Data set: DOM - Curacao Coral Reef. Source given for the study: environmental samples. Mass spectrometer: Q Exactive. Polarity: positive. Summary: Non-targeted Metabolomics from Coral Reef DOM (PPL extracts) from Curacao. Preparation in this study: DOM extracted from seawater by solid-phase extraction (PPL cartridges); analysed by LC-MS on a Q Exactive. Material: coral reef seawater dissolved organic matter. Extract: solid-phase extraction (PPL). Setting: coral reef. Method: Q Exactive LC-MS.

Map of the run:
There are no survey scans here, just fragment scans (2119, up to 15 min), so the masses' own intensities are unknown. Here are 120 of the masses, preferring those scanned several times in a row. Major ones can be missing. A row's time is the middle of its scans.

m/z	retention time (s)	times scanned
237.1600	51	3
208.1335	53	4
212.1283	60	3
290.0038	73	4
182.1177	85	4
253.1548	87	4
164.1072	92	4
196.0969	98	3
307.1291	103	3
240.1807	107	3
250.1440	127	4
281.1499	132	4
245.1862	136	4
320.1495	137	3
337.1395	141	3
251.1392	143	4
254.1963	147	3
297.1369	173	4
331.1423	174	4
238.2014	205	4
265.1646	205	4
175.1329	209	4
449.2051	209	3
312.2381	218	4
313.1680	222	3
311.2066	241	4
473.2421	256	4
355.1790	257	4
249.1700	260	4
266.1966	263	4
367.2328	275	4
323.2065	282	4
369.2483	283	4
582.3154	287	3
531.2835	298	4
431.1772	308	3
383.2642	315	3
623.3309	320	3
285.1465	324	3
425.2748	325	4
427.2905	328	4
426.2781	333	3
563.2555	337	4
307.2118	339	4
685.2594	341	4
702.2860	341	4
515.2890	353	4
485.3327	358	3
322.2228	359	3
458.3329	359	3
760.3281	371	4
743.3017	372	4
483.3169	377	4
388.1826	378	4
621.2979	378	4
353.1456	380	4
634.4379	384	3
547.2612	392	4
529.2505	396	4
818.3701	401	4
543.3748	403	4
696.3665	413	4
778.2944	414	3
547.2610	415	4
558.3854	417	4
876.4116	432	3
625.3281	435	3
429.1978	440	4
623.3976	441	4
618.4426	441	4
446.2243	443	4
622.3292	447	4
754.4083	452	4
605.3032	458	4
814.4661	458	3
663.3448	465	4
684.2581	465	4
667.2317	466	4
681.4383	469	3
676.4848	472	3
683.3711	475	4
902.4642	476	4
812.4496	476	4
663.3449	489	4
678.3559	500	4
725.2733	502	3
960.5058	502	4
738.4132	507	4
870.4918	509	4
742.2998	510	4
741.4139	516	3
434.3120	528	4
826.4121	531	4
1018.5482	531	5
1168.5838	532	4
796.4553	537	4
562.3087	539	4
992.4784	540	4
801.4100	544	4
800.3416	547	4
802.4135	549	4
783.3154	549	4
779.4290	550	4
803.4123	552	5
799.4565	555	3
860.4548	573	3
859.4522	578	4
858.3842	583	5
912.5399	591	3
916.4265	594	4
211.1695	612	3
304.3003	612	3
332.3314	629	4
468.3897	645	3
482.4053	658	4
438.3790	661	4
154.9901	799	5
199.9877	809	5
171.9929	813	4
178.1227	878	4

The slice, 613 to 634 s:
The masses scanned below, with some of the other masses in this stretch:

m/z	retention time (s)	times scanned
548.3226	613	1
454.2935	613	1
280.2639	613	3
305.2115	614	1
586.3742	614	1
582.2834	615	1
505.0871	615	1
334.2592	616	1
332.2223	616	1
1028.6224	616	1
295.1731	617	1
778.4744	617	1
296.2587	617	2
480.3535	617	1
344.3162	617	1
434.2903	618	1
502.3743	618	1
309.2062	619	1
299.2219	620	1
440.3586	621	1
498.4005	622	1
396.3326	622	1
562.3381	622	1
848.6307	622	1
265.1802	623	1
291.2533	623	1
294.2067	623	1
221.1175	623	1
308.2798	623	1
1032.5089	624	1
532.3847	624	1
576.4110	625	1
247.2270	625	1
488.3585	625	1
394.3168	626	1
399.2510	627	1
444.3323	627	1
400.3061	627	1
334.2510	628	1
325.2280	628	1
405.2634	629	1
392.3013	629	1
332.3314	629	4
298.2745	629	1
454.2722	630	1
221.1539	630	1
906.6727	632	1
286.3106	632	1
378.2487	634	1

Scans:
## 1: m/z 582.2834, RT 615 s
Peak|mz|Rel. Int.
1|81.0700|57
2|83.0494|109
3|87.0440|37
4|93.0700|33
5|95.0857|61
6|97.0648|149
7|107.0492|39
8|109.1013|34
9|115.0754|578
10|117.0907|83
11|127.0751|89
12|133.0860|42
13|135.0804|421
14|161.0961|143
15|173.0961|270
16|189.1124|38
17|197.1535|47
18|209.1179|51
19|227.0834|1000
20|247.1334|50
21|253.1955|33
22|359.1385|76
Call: Small ions: 135.0804 C9H11O+, 127.0751 C7H11O2+, 117.0907 C6H13O2+, 115.0754 C6H11O2+, 97.0648 C6H9O+, 95.0857 C7H11+, 83.0494 C5H7O+, 81.0700 C6H9+.

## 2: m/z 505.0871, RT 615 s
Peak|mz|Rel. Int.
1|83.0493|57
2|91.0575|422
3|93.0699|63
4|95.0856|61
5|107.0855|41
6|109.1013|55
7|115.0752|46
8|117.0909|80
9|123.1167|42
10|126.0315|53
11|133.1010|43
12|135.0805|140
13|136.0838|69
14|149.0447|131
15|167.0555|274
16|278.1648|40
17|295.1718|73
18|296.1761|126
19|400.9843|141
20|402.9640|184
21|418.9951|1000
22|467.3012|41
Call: Small ions: 149.0447 C5H9O5+, 135.0805 C9H11O+, 117.0909 C6H13O2+, 109.1013 C8H13+, 95.0856 C7H11+, 93.0699 C7H9+, 83.0493 C5H7O+.

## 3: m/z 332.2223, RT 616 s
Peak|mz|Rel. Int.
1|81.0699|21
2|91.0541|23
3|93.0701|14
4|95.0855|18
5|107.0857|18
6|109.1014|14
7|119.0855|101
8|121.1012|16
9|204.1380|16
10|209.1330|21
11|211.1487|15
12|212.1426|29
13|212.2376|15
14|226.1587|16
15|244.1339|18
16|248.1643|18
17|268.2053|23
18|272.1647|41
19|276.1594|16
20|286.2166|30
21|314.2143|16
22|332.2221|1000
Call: The ion is C20H30NO3+. Estimated probability 1.00.
Peak assignments:
- 332.2221: C20H30NO3+ precursor
- 286.2166: C19H28NO+
- 276.1594: C16H22NO3+
- 272.1647: C17H22NO2+
- 268.2053: C19H26N+
- 248.1643: C15H22NO2+
- 244.1339: C15H18NO2+
- 226.1587: C16H20N+
- 212.1426: C15H18N+
- 211.1487: C16H19+
- 204.1380: C13H18NO+
- 121.1012: C9H13+
- 119.0855: C9H11+
- 109.1014: C8H13+
- 107.0857: C8H11+
- 95.0855: C7H11+
- 93.0701: C7H9+
- 91.0541: C7H7+
- 81.0699: C6H9+

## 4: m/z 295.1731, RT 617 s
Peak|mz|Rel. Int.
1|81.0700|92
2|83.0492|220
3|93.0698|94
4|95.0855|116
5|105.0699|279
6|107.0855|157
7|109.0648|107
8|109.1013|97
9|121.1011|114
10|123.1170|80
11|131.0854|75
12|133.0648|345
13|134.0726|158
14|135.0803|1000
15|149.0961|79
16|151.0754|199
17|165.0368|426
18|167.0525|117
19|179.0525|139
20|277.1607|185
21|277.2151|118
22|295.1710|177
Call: The ion is C17H27O2S+. Estimated probability 0.91.
Peak assignments:
- 295.1710: C17H27O2S+ precursor
- 179.0525: C10H11OS+
- 167.0525: C9H11OS+
- 165.0368: C9H9OS+
- 151.0754: C9H11O2+
- 149.0961: C10H13O+
- 135.0803: C9H11O+
- 134.0726: C9H10O+•
- 133.0648: C9H9O+
- 131.0854: C10H11+
- 123.1170: C9H15+
- 121.1011: C9H13+
- 109.1013: C8H13+
- 109.0648: C7H9O+
- 107.0855: C8H11+
- 105.0699: C8H9+
- 95.0855: C7H11+
- 93.0698: C7H9+
- 83.0492: C5H7O+
- 81.0700: C6H9+

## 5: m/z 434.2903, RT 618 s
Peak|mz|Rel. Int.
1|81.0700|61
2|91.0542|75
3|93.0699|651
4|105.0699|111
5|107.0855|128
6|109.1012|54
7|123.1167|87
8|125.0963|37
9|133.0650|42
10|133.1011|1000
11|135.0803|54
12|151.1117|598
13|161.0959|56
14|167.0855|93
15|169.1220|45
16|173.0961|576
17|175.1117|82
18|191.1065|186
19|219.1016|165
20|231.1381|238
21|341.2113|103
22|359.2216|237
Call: The ion is C25H40NO5+. Estimated probability 0.98.
Peak assignments:
- 359.2216: C22H31O4+
- 341.2113: C22H29O3+
- 231.1381: C15H19O2+
- 219.1016: C13H15O3+
- 191.1065: C12H15O2+
- 175.1117: C12H15O+
- 173.0961: C12H13O+
- 169.1220: C10H17O2+
- 167.0855: C13H11+
- 161.0959: C11H13O+
- 151.1117: C10H15O+
- 135.0803: C9H11O+
- 133.1011: C10H13+
- 133.0650: C9H9O+
- 123.1167: C9H15+
- 109.1012: C8H13+
- 107.0855: C8H11+
- 105.0699: C8H9+
- 93.0699: C7H9+
- 91.0542: C7H7+
- 81.0700: C6H9+

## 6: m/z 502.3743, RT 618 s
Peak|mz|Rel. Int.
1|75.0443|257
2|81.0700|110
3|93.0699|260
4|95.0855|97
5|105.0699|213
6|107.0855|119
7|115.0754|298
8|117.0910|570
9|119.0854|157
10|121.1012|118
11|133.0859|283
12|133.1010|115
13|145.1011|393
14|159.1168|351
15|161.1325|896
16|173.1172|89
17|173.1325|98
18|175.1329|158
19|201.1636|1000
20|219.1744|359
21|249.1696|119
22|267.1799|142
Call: Ion C27H52NO7+, likely [M+NH4]+ of C27H48O7; structure open. Estimated probability 0.98.
Peak assignments:
- 267.1799: C12H27O6+
- 249.1696: C12H25O5+
- 219.1744: C15H23O+
- 201.1636: C15H21+
- 175.1329: C9H19O3+
- 173.1325: C13H17+
- 173.1172: C9H17O3+
- 161.1325: C12H17+
- 159.1168: C12H15+
- 145.1011: C11H13+
- 133.1010: C10H13+
- 121.1012: C9H13+
- 119.0854: C9H11+
- 117.0910: C6H13O2+
- 115.0754: C6H11O2+
- 107.0855: C8H11+
- 105.0699: C8H9+
- 95.0855: C7H11+
- 93.0699: C7H9+
- 81.0700: C6H9+
- 75.0443: C3H7O2+

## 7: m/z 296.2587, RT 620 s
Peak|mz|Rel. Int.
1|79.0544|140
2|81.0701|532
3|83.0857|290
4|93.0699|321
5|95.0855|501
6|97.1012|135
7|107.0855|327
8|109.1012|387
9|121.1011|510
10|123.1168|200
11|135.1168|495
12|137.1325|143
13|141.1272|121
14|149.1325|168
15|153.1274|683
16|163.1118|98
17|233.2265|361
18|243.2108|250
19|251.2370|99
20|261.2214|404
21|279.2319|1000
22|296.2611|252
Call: The ion is C18H34NO2+. Estimated probability 1.00.
Peak assignments:
- 296.2611: C18H34NO2+ precursor
- 279.2319: C18H31O2+
- 261.2214: C18H29O+
- 251.2370: C17H31O+
- 243.2108: C18H27+
- 233.2265: C17H29+
- 153.1274: C10H17O+
- 149.1325: C11H17+
- 141.1272: C9H17O+
- 137.1325: C10H17+
- 135.1168: C10H15+
- 123.1168: C9H15+
- 121.1011: C9H13+
- 109.1012: C8H13+
- 107.0855: C8H11+
- 97.1012: C7H13+
- 95.0855: C7H11+
- 93.0699: C7H9+
- 83.0857: C6H11+
- 81.0701: C6H9+
- 79.0544: C6H7+

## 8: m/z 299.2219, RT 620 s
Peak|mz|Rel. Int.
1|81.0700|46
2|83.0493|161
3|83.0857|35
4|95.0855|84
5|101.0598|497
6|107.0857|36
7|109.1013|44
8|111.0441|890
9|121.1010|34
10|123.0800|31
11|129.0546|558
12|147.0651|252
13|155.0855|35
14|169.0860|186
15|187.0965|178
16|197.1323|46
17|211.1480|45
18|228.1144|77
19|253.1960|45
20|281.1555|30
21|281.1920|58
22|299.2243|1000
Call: Tentative formulas, best first: C17H31O4+ 0.84. The first would be C17H30O4 as [M+H]+. If C17H31O4+: peaks explained: 211.1480 C16H19+, 197.1323 C15H17+, 187.0965 C9H15O4+, 169.0860 C9H13O3+, 147.0651 C6H11O4+, 129.0546 C6H9O3+, 111.0441 C6H7O2+, 109.1013 C8H13+, 107.0857 C8H11+, 101.0598 C5H9O2+, 95.0855 C7H11+, 83.0493 C5H7O+, 81.0700 C6H9+.

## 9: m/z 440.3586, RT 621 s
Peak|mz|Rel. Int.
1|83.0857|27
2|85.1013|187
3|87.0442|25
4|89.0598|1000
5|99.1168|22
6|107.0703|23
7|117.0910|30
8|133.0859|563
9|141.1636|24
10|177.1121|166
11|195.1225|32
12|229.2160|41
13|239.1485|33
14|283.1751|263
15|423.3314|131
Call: Ion C22H50NO7+, likely [M+NH4]+ of C22H46O7; structure open. Estimated probability 1.00. Class: Organooxygen compounds.
Peak assignments:
- 423.3314: C22H47O7+
- 283.1751: C12H27O7+
- 229.2160: C14H29O2+
- 177.1121: C8H17O4+
- 133.0859: C6H13O3+
- 89.0598: C4H9O2+
- 85.1013: C6H13+
Ranked candidates for C22H46O7 [M+NH4]+:
- 0.45 CCCCCCCCCCOCCOCCOCCOCCOCCOCCO
- 0.06 CC(C)CCCCCCCOCCOCCOCCOCCOCCOCCO
- 0.49 something else

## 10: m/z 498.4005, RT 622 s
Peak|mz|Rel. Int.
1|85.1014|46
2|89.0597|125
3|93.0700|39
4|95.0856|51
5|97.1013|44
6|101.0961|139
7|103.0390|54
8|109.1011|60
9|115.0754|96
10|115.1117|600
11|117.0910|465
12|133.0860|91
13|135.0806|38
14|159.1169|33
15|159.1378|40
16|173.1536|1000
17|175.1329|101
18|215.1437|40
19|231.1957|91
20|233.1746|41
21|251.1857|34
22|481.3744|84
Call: Ion C25H56NO8+, likely [M+NH4]+ of C25H52O8; structure open. Estimated probability 0.95. Class: Organooxygen compounds.
Peak assignments:
- 481.3744: C25H53O8+
- 233.1746: C12H25O4+
- 231.1957: C13H27O3+
- 215.1437: C15H19O+
- 175.1329: C9H19O3+
- 173.1536: C10H21O2+
- 159.1378: C9H19O2+
- 133.0860: C6H13O3+
- 117.0910: C6H13O2+
- 115.1117: C7H15O+
- 115.0754: C6H11O2+
- 109.1011: C8H13+
- 103.0390: C4H7O3+
- 101.0961: C6H13O+
- 97.1013: C7H13+
- 95.0856: C7H11+
- 89.0597: C4H9O2+
- 85.1014: C6H13+
Ranked candidates for C25H52O8 [M+NH4]+:
- 0.30 CCCCOCC(C)OCC(C)OCC(C)OCC(C)OCC(C)OCC(C)OCC(C)O
- 0.05 CC(C)COC(C)COC(C)COC(C)COC(C)COC(C)COC(C)COC(C)CO
- 0.04 CCCCOC(C)COC(C)COC(C)COC(C)COC(C)COC(C)COC(C)CO
- 0.61 something else

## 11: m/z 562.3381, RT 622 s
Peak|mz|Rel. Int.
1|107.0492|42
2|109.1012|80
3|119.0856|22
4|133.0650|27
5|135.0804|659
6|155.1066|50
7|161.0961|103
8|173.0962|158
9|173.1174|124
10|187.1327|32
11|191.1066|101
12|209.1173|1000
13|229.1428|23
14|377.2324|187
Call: Ion C31H48NO8+, likely [M+NH4]+ of C31H44O8; structure open. Estimated probability 0.99. Class: Benzene and substituted derivatives.
Peak assignments:
- 377.2324: C22H33O5+
- 209.1173: C12H17O3+
- 191.1066: C12H15O2+
- 173.1174: C9H17O3+
- 173.0962: C12H13O+
- 161.0961: C11H13O+
- 155.1066: C9H15O2+
- 135.0804: C9H11O+
- 109.1012: C8H13+
- 107.0492: C7H7O+

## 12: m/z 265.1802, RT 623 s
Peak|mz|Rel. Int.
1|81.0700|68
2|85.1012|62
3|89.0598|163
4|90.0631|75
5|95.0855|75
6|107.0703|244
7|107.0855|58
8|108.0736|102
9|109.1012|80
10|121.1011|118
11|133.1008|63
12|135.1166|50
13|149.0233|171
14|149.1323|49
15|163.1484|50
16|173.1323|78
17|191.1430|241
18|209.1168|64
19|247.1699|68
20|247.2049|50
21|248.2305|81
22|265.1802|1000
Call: The ion is C16H25O3+. Estimated probability 0.97.
Peak assignments:
- 265.1802: C16H25O3+ precursor
- 247.1699: C16H23O2+
- 209.1168: C12H17O3+
- 191.1430: C13H19O+
- 173.1323: C13H17+
- 163.1484: C12H19+
- 149.1323: C11H17+
- 135.1166: C10H15+
- 133.1008: C10H13+
- 121.1011: C9H13+
- 109.1012: C8H13+
- 107.0855: C8H11+
- 107.0703: C4H11O3+
- 95.0855: C7H11+
- 85.1012: C6H13+
- 81.0700: C6H9+

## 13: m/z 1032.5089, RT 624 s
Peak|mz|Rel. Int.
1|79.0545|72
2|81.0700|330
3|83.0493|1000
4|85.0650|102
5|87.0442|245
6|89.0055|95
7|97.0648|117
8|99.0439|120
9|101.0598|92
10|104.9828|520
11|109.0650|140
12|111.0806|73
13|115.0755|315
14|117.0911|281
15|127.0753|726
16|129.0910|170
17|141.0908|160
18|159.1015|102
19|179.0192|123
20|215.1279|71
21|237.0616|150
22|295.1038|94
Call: Small ions: 159.1015 C8H15O3+, 141.0908 C8H13O2+, 129.0910 C7H13O2+, 127.0753 C7H11O2+, 117.0911 C6H13O2+, 115.0755 C6H11O2+, 111.0806 C7H11O+, 109.0650 C7H9O+, 101.0598 C5H9O2+, 99.0439 C5H7O2+, 97.0648 C6H9O+, 87.0442 C4H7O2+, 85.0650 C5H9O+, 83.0493 C5H7O+, 81.0700 C6H9+, 79.0545 C6H7+.

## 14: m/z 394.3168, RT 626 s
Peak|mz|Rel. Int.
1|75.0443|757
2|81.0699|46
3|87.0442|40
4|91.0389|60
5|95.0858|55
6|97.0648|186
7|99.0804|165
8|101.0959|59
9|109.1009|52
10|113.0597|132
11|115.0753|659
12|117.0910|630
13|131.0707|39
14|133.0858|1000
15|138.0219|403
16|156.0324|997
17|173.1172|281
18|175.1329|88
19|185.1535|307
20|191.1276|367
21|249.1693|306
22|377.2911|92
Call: Ion C20H44NO6+, likely [M+NH4]+ of C20H40O6; structure open. Estimated probability 0.96.
Peak assignments:
- 377.2911: C20H41O6+
- 249.1693: C12H25O5+
- 191.1276: C9H19O4+
- 185.1535: C11H21O2+
- 175.1329: C9H19O3+
- 173.1172: C9H17O3+
- 133.0858: C6H13O3+
- 117.0910: C6H13O2+
- 115.0753: C6H11O2+
- 113.0597: C6H9O2+
- 109.1009: C8H13+
- 101.0959: C6H13O+
- 99.0804: C6H11O+
- 97.0648: C6H9O+
- 95.0858: C7H11+
- 91.0389: C3H7O3+
- 81.0699: C6H9+
- 75.0443: C3H7O2+

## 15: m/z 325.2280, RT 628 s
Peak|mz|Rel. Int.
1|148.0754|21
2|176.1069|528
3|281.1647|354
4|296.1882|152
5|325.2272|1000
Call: The ion is C21H29N2O+. Estimated probability 1.00.
Peak assignments:
- 325.2272: C21H29N2O+ precursor
- 296.1882: C19H24N2O+•
- 281.1647: C18H21N2O+
- 176.1069: C11H14NO+
- 148.0754: C9H10NO+

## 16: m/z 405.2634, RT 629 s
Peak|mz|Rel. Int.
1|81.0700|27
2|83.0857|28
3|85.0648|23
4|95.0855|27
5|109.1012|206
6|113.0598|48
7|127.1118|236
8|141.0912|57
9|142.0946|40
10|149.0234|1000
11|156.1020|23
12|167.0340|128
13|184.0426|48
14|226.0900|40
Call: Ion C24H37O5+, likely [M+H]+ of C24H36O5; structure open. Estimated probability 0.97. Class: Benzene and substituted derivatives.
Peak assignments:
- 167.0340: C8H7O4+
- 149.0234: C8H5O3+
- 141.0912: C8H13O2+
- 127.1118: C8H15O+
- 113.0598: C6H9O2+
- 109.1012: C8H13+
Ranked candidates for C24H36O5 [M+H]+:
- 0.07 2-O-octanoyl 1-O-octyl benzene-1,2-dicarboxylate, CCCCCCCCOC(=O)c1ccccc1C(=O)OC(=O)CCCCCCC
- 0.05 CCCCC(CC)COC(=O)c1ccccc1C(=O)OCC(CC)CCC(C)=O (in silico)
- 0.03 CCCCCCCCOC(=O)c1ccccc1C(=O)OCCCCCCCC=O (in silico)
- 0.85 something else

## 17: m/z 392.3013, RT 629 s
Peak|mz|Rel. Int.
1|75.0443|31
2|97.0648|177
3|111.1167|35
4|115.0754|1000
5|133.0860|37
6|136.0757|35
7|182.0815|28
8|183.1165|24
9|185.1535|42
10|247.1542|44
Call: Tentative composition C20H42NO6+. Another ion of the same compound would help confirm this. Estimated probability 0.67.
Peak assignments:
- 247.1542: C12H23O5+
- 185.1535: C11H21O2+
- 115.0754: C6H11O2+
- 97.0648: C6H9O+

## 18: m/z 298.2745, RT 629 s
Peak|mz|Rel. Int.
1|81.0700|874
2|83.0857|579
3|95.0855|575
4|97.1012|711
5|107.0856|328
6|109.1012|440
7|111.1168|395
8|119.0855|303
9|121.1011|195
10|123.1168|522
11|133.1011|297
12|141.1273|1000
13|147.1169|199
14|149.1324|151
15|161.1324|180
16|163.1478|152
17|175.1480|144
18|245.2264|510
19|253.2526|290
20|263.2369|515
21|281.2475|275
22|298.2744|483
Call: The ion is C18H36NO2+. Estimated probability 1.00.
Peak assignments:
- 298.2744: C18H36NO2+ precursor
- 281.2475: C18H33O2+
- 263.2369: C18H31O+
- 253.2526: C17H33O+
- 245.2264: C18H29+
- 163.1478: C12H19+
- 161.1324: C12H17+
- 149.1324: C11H17+
- 147.1169: C11H15+
- 141.1273: C9H17O+
- 133.1011: C10H13+
- 123.1168: C9H15+
- 121.1011: C9H13+
- 119.0855: C9H11+
- 111.1168: C8H15+
- 109.1012: C8H13+
- 107.0856: C8H11+
- 97.1012: C7H13+
- 95.0855: C7H11+
- 83.0857: C6H11+
- 81.0700: C6H9+

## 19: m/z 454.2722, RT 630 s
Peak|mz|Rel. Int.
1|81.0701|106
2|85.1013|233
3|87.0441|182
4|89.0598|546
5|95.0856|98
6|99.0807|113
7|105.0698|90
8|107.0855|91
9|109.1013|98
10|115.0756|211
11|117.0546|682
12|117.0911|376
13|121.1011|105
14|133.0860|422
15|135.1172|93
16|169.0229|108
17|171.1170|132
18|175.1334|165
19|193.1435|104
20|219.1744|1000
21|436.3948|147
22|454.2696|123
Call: Small ions: 171.1170 C13H15+, 135.1172 C10H15+, 133.0860 C6H13O3+, 121.1011 C9H13+, 117.0911 C6H13O2+, 117.0546 C5H9O3+, 115.0756 C6H11O2+, 109.1013 C8H13+, 107.0855 C8H11+, 105.0698 C8H9+, 99.0807 C6H11O+, 95.0856 C7H11+, 89.0598 C4H9O2+, 87.0441 C4H7O2+, 85.1013 C6H13+, 81.0701 C6H9+. Tentative formulas, best first: C24H41NO5P+ 0.28.

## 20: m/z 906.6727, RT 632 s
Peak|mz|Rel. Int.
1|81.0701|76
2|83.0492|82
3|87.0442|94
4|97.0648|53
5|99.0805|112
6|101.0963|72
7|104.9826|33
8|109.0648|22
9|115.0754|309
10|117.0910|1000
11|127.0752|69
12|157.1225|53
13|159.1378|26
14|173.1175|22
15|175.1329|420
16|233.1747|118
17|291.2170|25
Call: Likely CC(O)COC(C)COC(C)COC(C)COC(C)COC(C)COC(C)COC(C)COC(C)COC(C)COC(C)COC(C)COC(C)COC(C)COC(C)CO (C45H92O16, [M+NH4]+). Estimated probability 0.76. Class: Organooxygen compounds.
Peak assignments:
- 233.1747: C12H25O4+
- 175.1329: C9H19O3+
- 157.1225: C9H17O2+
- 127.0752: C7H11O2+
- 117.0910: C6H13O2+
- 115.0754: C6H11O2+
- 101.0963: C6H13O+
- 99.0805: C6H11O+
- 97.0648: C6H9O+
- 87.0442: C4H7O2+
- 83.0492: C5H7O+
- 81.0701: C6H9+
Ranked candidates for C45H92O16 [M+NH4]+:
- 0.76 CC(O)COC(C)COC(C)COC(C)COC(C)COC(C)COC(C)COC(C)COC(C)COC(C)COC(C)COC(C)COC(C)COC(C)COC(C)CO
- 0.24 something else

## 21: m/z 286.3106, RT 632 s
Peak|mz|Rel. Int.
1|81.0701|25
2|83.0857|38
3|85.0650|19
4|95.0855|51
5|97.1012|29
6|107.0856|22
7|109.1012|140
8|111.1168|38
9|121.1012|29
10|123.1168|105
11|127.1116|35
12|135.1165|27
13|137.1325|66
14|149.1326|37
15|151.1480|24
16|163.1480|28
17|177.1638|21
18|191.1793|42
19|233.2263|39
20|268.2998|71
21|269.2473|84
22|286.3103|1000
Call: Tentative composition C18H40NO+. Estimated probability 0.65.
Peak assignments:
- 286.3103: C18H40NO+ precursor
- 268.2998: C18H38N+
- 151.1480: C11H19+
- 137.1325: C10H17+
- 127.1116: C8H15O+
- 123.1168: C9H15+
- 111.1168: C8H15+
- 109.1012: C8H13+
- 97.1012: C7H13+
- 95.0855: C7H11+
- 85.0650: C5H9O+
- 83.0857: C6H11+
- 81.0701: C6H9+

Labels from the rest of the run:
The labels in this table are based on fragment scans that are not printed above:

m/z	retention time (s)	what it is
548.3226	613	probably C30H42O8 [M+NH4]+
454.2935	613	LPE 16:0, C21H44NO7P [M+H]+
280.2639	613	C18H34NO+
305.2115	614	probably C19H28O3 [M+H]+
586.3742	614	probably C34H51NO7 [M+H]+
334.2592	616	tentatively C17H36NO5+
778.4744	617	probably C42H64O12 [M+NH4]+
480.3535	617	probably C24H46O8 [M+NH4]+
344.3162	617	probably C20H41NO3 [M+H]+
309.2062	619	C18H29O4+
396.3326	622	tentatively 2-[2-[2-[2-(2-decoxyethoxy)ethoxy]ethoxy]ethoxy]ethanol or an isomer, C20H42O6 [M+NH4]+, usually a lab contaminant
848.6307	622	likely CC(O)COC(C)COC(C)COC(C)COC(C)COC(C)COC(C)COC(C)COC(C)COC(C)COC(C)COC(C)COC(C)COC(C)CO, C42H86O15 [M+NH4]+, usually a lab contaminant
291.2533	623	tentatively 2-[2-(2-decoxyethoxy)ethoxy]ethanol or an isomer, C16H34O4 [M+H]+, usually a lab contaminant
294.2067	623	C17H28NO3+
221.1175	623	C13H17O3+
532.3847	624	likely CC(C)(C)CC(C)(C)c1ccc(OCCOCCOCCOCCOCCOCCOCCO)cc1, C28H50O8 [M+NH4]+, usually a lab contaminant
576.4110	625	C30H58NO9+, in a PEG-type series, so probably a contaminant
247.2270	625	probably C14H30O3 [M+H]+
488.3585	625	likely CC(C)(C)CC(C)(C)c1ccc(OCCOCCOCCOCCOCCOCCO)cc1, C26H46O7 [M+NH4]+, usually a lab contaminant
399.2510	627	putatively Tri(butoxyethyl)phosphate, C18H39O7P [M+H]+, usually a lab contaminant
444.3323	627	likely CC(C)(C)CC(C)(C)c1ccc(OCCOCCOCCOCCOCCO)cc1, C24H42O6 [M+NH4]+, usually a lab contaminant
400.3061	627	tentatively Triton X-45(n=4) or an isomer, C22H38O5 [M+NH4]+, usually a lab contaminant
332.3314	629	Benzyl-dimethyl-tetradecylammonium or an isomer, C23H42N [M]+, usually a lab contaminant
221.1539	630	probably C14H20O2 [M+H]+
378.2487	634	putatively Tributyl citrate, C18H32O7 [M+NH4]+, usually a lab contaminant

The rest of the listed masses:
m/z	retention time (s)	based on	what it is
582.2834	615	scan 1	unlabelled
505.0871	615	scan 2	unlabelled
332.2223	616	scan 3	C20H30NO3+
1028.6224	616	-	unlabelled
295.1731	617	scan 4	C17H27O2S+
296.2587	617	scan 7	C18H34NO2+
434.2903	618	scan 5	C25H40NO5+
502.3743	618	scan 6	probably C27H48O7 [M+NH4]+, in a PEG-type series, so probably a contaminant
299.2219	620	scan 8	unlabelled
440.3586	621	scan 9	probably C22H46O7 [M+NH4]+
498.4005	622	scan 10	probably C25H52O8 [M+NH4]+, in a PEG-type series, so probably a contaminant
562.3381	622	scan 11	probably C31H44O8 [M+NH4]+
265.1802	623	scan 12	C16H25O3+
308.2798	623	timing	probably [M+NH4]+ of the molecule that gives 291.2533 (tentatively 2-[2-(2-decoxyethoxy)ethoxy]ethanol or an isomer), usually a lab contaminant
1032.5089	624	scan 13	unlabelled
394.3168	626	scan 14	probably C20H40O6 [M+NH4]+
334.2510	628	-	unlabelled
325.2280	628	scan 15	C21H29N2O+
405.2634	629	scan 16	probably C24H36O5 [M+H]+
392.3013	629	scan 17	tentatively C20H42NO6+
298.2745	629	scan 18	C18H36NO2+
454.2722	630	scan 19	unlabelled
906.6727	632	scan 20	likely CC(O)COC(C)COC(C)COC(C)COC(C)COC(C)COC(C)COC(C)COC(C)COC(C)COC(C)COC(C)COC(C)COC(C)COC(C)CO, C45H92O16 [M+NH4]+, usually a lab contaminant
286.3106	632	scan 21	tentatively C18H40NO+

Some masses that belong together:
- At 623 s, 2 masses probably come from one molecule, tentatively 2-[2-(2-decoxyethoxy)ethoxy]ethanol or an isomer (C16H34O4), usually a lab contaminant: 291.2533 [M+H]+ and 308.2798 [M+NH4]+.